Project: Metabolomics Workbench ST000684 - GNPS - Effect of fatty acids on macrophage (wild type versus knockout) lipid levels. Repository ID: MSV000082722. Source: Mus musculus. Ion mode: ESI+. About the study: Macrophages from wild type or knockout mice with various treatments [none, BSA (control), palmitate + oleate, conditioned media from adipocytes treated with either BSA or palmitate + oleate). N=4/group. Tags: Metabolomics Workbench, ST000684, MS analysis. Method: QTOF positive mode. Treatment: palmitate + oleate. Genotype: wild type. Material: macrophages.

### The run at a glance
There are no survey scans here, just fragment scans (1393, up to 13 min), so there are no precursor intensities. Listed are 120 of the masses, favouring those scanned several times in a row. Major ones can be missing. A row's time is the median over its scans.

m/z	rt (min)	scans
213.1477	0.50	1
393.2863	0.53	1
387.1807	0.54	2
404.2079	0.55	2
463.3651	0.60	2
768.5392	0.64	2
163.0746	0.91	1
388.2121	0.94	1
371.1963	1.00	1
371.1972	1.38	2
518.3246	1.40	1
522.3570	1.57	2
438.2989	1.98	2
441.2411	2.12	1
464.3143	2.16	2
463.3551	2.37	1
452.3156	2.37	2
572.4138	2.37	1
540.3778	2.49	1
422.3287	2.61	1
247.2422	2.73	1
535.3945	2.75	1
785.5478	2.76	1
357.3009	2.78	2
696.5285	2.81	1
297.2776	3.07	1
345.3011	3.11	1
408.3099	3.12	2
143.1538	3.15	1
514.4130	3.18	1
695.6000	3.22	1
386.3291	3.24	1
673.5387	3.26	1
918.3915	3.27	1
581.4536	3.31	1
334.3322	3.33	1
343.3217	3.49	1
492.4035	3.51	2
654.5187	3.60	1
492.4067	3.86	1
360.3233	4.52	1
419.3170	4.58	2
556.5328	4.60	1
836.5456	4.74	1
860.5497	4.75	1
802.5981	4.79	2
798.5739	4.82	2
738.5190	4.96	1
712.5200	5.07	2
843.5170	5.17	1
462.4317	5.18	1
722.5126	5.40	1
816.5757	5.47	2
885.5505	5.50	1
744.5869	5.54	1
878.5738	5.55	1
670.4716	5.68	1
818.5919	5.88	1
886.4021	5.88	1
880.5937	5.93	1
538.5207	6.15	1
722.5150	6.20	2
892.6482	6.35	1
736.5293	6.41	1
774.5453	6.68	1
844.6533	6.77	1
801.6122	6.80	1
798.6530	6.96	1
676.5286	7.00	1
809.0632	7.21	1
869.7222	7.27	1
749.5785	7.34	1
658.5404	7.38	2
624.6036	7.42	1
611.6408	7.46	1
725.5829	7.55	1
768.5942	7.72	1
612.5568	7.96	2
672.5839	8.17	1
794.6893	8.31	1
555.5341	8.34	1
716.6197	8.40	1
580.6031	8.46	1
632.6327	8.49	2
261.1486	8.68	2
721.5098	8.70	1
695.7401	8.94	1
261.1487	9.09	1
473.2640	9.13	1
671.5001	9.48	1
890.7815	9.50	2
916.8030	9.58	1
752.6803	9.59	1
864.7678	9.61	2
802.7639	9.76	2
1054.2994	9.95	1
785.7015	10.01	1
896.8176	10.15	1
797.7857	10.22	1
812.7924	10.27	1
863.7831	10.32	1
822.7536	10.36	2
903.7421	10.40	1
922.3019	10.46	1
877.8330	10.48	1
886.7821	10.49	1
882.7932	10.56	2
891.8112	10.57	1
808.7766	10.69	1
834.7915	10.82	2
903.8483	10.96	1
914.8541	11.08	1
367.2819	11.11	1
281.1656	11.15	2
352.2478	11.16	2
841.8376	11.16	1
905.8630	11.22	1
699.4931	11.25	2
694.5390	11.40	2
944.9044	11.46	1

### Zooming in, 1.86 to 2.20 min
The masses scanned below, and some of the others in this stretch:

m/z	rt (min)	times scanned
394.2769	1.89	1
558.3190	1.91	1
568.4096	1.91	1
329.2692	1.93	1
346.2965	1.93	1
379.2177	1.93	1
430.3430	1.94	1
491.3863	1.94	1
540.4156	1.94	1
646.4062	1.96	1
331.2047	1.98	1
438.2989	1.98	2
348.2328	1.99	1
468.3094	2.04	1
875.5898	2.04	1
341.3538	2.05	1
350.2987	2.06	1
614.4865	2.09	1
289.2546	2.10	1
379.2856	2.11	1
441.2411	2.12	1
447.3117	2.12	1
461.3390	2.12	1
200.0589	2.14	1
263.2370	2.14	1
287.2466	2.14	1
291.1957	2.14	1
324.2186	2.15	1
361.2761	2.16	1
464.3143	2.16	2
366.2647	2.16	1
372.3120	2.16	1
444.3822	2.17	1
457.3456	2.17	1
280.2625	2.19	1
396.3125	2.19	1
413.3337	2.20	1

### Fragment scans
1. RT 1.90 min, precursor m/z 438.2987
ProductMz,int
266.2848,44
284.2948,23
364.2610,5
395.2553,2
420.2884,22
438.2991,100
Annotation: Lipid LPE O-16:1 (C21H44NO6P, [M+H]+), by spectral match.
Peak assignments: 438.2991 = C21H45NO6P+ precursor; 420.2884 = C21H43NO5P+; 364.2610 = C18H39NO4P+; 284.2948 = C18H38NO+; 266.2848 = C18H36N+

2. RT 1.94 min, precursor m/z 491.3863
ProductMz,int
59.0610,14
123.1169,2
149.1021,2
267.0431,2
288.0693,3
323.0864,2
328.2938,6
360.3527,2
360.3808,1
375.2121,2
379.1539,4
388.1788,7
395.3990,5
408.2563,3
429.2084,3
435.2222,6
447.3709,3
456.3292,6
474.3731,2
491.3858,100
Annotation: Small ions: 123.1169 C9H15+, 59.0610 C2H7N2+.

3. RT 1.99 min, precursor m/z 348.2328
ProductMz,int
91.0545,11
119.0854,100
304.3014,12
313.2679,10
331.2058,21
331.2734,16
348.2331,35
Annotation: Likely formula C24H26O ([M+NH4]+, ion C24H30NO+). Confidence 0.87.
Peak assignments: 348.2331 = C24H30NO+ precursor; 331.2058 = C24H27O+; 119.0854 = C9H11+; 91.0545 = C7H7+
Ranked candidates for C24H26O [M+NH4]+: 2,4-Bis(1-methyl-1-phenylethyl)phenol, CC(C)(c1ccccc1)c1ccc(O)c(C(C)(C)c2ccccc2)c1 (18%); 3,5-bis(2-phenylpropan-2-yl)phenol, CC(C)(c1ccccc1)c1cc(O)cc(C(C)(C)c2ccccc2)c1 (3%); none of these (79%)

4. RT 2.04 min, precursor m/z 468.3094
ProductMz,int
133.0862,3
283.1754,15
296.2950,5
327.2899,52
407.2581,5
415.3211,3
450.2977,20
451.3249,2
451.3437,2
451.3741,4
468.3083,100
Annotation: LPE 17:0, C22H46NO7P, [M+H]+; lysophosphatidylethanolamine by its class-specific fragments. Branching and the place of the chain on the backbone are not determined.
Peak assignments: 468.3083 = C22H47NO7P+ precursor; 450.2977 = C22H45NO6P+; 407.2581 = C20H40O6P+; 327.2899 = C20H39O3+; 296.2950 = C19H38NO+; 133.0862 = C6H13O3+

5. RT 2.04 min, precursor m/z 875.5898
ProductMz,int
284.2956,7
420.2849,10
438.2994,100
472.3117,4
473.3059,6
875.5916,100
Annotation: Elutes with scan 1, and the two masses fit one molecule, C21H44NO6P, as [M+H]+ there and [2M+H]+ here. Likely the lipid LPE O-16:1 (C21H44NO6P, [2M+H]+). This ion alone may not settle the call. Confidence 0.81.
Peak assignments: 875.5916 = C42H89N2O12P2+ precursor; 420.2849 = C21H43NO5P+; 284.2956 = C18H38NO+

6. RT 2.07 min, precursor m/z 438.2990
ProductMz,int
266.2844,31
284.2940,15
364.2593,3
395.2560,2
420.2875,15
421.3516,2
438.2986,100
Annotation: [M+H]+ of LPE O-16:1, C21H44NO6P; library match, given at the level the spectrum supports. Double-bond position and branching are not determined.
Peak assignments: 438.2986 = C21H45NO6P+ precursor; 420.2875 = C21H43NO5P+; 364.2593 = C18H39NO4P+; 284.2940 = C18H38NO+; 266.2844 = C18H36N+

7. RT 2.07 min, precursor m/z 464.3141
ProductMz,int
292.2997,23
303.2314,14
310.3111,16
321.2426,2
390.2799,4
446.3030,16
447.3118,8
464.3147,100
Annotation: Lipid LPE O-18:2 (C23H46NO6P, [M+H]+); chains and positions are not fixed. Confidence 0.92.
Peak assignments: 464.3147 = C23H47NO6P+ precursor; 446.3030 = C23H45NO5P+; 321.2426 = C20H33O3+; 310.3111 = C20H40NO+; 303.2314 = C20H31O2+; 292.2997 = C20H38N+

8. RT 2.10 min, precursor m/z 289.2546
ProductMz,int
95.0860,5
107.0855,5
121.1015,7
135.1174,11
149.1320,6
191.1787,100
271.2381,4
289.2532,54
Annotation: The ion is C20H33O+. Confidence 1.00.
Peak assignments: 289.2532 = C20H33O+ precursor; 191.1787 = C14H23+; 149.1320 = C11H17+; 135.1174 = C10H15+; 121.1015 = C9H13+; 107.0855 = C8H11+; 95.0860 = C7H11+

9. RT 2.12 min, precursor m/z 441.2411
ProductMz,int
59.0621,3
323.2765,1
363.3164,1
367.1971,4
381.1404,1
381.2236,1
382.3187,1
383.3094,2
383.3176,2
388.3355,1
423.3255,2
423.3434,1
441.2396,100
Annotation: Ion formula probably C25H38KO4+. This ion alone may not settle the call.

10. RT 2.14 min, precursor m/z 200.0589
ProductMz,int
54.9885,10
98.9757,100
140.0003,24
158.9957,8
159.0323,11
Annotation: Likely calcium adduct ion: CaC7H14NO3+. Confidence 0.58.

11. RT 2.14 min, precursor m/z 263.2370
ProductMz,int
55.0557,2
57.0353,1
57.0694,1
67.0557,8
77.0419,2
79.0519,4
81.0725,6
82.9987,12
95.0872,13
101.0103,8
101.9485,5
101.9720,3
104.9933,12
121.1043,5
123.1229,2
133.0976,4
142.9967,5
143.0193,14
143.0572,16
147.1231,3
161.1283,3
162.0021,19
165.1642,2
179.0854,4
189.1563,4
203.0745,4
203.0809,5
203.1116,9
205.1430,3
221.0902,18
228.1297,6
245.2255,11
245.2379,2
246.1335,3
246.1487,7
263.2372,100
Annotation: Ion formula probably C18H31O+.

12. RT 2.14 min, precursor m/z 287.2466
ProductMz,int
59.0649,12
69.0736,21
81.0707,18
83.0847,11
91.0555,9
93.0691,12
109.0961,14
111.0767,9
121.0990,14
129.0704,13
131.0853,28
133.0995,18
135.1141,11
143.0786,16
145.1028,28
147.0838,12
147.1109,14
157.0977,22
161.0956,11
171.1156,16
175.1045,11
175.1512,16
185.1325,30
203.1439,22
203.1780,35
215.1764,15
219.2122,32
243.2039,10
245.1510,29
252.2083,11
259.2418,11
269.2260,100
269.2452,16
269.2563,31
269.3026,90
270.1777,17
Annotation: Losses from the precursor: H2O + NH3 to 252.2083. Small ions: 131.0853 C10H11+, 83.0847 C6H11+, 81.0707 C6H9+.

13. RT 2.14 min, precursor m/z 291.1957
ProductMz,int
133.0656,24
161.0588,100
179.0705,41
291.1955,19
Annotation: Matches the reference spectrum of Octinoxate. Formula C18H26O3, ion [M+H]+, structure CCCCC(CC)COC(=O)C=Cc1ccc(OC)cc1.
Peak assignments: 291.1955 = C18H27O3+ precursor; 179.0705 = C10H11O3+ (piece *OC(=O)C=Cc1ccc(OC)cc1); 161.0588 = C10H9O2+ (piece *C(=O)C=Cc1ccc(OC)cc1); 133.0656 = C9H9O+ (piece *C=Cc1ccc(OC)cc1)

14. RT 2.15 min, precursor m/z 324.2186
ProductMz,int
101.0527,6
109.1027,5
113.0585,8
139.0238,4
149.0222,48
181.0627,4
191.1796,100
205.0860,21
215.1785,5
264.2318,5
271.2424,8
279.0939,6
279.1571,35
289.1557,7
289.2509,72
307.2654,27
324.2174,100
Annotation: Ion formula probably C18H30NO4+. This scan alone may not settle the call.

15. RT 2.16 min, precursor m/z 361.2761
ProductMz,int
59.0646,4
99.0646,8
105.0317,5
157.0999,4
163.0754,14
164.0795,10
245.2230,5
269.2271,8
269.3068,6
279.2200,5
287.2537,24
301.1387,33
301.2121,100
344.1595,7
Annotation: Ion formula probably C23H37O3+. This scan alone may not settle the call.

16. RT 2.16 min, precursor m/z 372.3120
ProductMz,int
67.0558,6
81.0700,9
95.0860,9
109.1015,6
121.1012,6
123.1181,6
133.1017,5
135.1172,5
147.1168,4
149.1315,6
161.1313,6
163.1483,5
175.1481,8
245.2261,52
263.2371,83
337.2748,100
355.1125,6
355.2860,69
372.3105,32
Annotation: The ion is C21H42NO4+. Confidence 1.00. Likely class: Fatty Acyls.
Peak assignments: 372.3105 = C21H42NO4+ precursor; 355.2860 = C21H39O4+; 337.2748 = C21H37O3+; 263.2371 = C18H31O+; 245.2261 = C18H29+; 175.1481 = C13H19+; 163.1483 = C12H19+; 149.1315 = C11H17+; 147.1168 = C11H15+; 135.1172 = C10H15+; 133.1017 = C10H13+; 121.1012 = C9H13+; 109.1015 = C8H13+; 95.0860 = C7H11+; 81.0700 = C6H9+

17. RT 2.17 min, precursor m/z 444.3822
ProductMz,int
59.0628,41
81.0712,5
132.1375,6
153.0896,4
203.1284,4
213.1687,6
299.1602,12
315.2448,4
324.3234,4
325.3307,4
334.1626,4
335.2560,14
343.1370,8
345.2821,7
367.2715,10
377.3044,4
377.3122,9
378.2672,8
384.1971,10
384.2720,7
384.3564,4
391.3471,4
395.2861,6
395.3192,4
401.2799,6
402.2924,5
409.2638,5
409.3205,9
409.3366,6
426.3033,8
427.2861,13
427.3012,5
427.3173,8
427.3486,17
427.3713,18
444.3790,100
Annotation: Small ions: 132.1375 C7H18NO+.

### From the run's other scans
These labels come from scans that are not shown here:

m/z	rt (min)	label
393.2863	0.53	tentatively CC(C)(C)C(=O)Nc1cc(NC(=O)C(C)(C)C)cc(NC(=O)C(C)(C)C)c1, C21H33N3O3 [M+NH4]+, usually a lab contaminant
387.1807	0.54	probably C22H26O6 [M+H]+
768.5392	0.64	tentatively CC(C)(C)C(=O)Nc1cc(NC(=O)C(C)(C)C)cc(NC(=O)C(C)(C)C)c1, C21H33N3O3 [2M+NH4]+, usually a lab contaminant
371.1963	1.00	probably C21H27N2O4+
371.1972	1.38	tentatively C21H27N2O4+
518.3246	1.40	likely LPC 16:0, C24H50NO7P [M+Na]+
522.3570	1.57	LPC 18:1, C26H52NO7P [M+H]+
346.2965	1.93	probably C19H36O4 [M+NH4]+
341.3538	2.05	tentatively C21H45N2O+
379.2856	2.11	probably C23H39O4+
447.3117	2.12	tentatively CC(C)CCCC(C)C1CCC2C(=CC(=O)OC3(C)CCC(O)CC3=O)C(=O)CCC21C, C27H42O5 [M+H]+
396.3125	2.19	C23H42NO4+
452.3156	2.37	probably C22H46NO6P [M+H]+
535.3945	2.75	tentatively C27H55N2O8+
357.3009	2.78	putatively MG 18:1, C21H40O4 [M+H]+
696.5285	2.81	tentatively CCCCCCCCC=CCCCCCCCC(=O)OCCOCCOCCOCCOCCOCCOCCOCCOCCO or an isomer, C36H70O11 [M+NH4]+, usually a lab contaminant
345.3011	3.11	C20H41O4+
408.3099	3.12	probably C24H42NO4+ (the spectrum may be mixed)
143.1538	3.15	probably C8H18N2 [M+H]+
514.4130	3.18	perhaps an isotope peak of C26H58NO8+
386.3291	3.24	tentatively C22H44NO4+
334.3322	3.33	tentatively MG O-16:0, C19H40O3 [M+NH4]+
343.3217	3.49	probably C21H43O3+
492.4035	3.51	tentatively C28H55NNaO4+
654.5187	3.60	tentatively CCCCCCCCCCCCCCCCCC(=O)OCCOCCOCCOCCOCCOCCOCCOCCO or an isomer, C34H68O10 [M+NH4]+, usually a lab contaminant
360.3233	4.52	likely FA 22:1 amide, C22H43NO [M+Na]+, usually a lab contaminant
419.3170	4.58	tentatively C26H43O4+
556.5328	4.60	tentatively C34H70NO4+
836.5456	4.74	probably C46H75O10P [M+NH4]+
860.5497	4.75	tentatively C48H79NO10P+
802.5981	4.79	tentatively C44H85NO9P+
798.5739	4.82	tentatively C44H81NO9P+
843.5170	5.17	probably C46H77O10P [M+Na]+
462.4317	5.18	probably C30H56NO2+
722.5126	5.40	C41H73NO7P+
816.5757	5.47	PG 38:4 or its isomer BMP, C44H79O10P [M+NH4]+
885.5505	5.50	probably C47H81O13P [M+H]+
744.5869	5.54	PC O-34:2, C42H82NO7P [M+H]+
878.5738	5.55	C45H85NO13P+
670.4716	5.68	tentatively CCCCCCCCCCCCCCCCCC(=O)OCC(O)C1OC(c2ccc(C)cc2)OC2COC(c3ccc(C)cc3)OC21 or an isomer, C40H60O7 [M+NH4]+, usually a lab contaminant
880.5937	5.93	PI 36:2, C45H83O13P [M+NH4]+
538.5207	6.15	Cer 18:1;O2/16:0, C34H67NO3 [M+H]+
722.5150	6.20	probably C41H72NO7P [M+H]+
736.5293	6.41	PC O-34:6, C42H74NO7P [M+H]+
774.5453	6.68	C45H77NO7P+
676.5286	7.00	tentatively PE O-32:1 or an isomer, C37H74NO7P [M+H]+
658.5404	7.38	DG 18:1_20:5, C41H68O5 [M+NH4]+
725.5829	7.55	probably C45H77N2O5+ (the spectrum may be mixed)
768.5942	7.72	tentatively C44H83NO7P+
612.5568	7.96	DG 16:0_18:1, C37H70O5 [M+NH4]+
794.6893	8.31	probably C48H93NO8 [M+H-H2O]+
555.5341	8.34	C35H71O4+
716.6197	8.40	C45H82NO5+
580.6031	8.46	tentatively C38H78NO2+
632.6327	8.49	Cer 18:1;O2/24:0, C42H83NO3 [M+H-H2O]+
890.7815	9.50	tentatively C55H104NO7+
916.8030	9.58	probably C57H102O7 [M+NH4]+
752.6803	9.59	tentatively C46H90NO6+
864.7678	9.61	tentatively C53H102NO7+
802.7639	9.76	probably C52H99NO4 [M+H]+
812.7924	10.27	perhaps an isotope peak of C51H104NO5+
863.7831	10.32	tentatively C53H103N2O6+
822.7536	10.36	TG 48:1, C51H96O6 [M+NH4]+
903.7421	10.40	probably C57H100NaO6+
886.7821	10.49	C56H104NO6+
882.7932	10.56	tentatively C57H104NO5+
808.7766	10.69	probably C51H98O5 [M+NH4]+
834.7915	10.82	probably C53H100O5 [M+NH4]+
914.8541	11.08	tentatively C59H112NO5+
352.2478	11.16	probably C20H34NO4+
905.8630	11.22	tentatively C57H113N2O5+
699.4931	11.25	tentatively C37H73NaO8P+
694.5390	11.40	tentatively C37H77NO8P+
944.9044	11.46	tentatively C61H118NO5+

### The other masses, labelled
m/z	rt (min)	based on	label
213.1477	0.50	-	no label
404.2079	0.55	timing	probably [M+NH4]+ of the molecule that gives 387.1807 (C22H26O6)
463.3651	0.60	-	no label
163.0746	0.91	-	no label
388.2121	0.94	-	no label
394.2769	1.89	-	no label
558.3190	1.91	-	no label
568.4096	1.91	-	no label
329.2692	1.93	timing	probably [M+H]+ of the molecule that gives 346.2965 (C19H36O4)
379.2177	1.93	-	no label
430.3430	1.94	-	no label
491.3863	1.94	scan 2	no label
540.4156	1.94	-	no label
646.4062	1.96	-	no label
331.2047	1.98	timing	probably [M+H]+ of the molecule that gives 348.2328 (C24H26O)
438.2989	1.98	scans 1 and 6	putatively LPE O-16:1, C21H44NO6P [M+H]+
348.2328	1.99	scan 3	probably C24H26O [M+NH4]+
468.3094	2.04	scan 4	LPE 17:0, C22H46NO7P [M+H]+
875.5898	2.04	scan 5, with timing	probably [2M+H]+ of the molecule that gives 438.2989 (putatively LPE O-16:1)
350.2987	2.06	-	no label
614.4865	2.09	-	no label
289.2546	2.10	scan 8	C20H33O+
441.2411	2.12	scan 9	tentatively C25H38KO4+
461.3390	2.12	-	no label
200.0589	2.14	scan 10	probably a calcium adduct ion
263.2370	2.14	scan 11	tentatively C18H31O+
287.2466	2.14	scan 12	no label
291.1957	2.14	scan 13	putatively Octinoxate, C18H26O3 [M+H]+, usually a lab contaminant
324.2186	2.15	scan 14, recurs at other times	tentatively C18H30NO4+ (perhaps background, or a peak's tail)
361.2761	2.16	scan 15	tentatively C23H37O3+
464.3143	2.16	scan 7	LPE O-18:2, C23H46NO6P [M+H]+
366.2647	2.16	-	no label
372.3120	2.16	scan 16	C21H42NO4+
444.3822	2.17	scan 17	no label
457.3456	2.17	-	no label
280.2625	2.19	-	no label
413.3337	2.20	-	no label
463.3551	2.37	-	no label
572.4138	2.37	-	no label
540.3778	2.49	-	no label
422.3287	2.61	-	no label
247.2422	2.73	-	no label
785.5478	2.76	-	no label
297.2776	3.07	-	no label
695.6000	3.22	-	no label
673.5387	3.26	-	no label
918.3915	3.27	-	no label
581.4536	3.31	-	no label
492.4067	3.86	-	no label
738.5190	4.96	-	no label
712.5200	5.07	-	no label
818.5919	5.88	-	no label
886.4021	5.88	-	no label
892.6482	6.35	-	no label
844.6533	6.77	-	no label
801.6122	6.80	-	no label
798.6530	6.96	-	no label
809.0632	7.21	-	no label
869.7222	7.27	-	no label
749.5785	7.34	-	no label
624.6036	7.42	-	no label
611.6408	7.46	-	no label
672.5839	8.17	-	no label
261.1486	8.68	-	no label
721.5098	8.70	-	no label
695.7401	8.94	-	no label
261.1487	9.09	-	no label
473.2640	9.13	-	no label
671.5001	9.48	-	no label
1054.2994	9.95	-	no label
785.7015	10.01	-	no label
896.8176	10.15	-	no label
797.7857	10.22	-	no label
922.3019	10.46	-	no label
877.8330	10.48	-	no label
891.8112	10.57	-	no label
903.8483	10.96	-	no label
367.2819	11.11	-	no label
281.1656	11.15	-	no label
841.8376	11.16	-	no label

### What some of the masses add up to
- At 0.54 min, 2 masses probably come from one molecule, C22H26O6: 387.1807 [M+H]+ and 404.2079 [M+NH4]+.
- At 1.93 min, 2 masses probably come from one molecule, C19H36O4: 346.2965 [M+NH4]+ and 329.2692 [M+H]+.
- At 1.98 min, 2 masses probably come from one molecule, putatively LPE O-16:1 (C21H44NO6P): 438.2989 [M+H]+ and 875.5898 [2M+H]+.
- At 1.99 min, 2 masses probably come from one molecule, C24H26O: 348.2328 [M+NH4]+ and 331.2047 [M+H]+.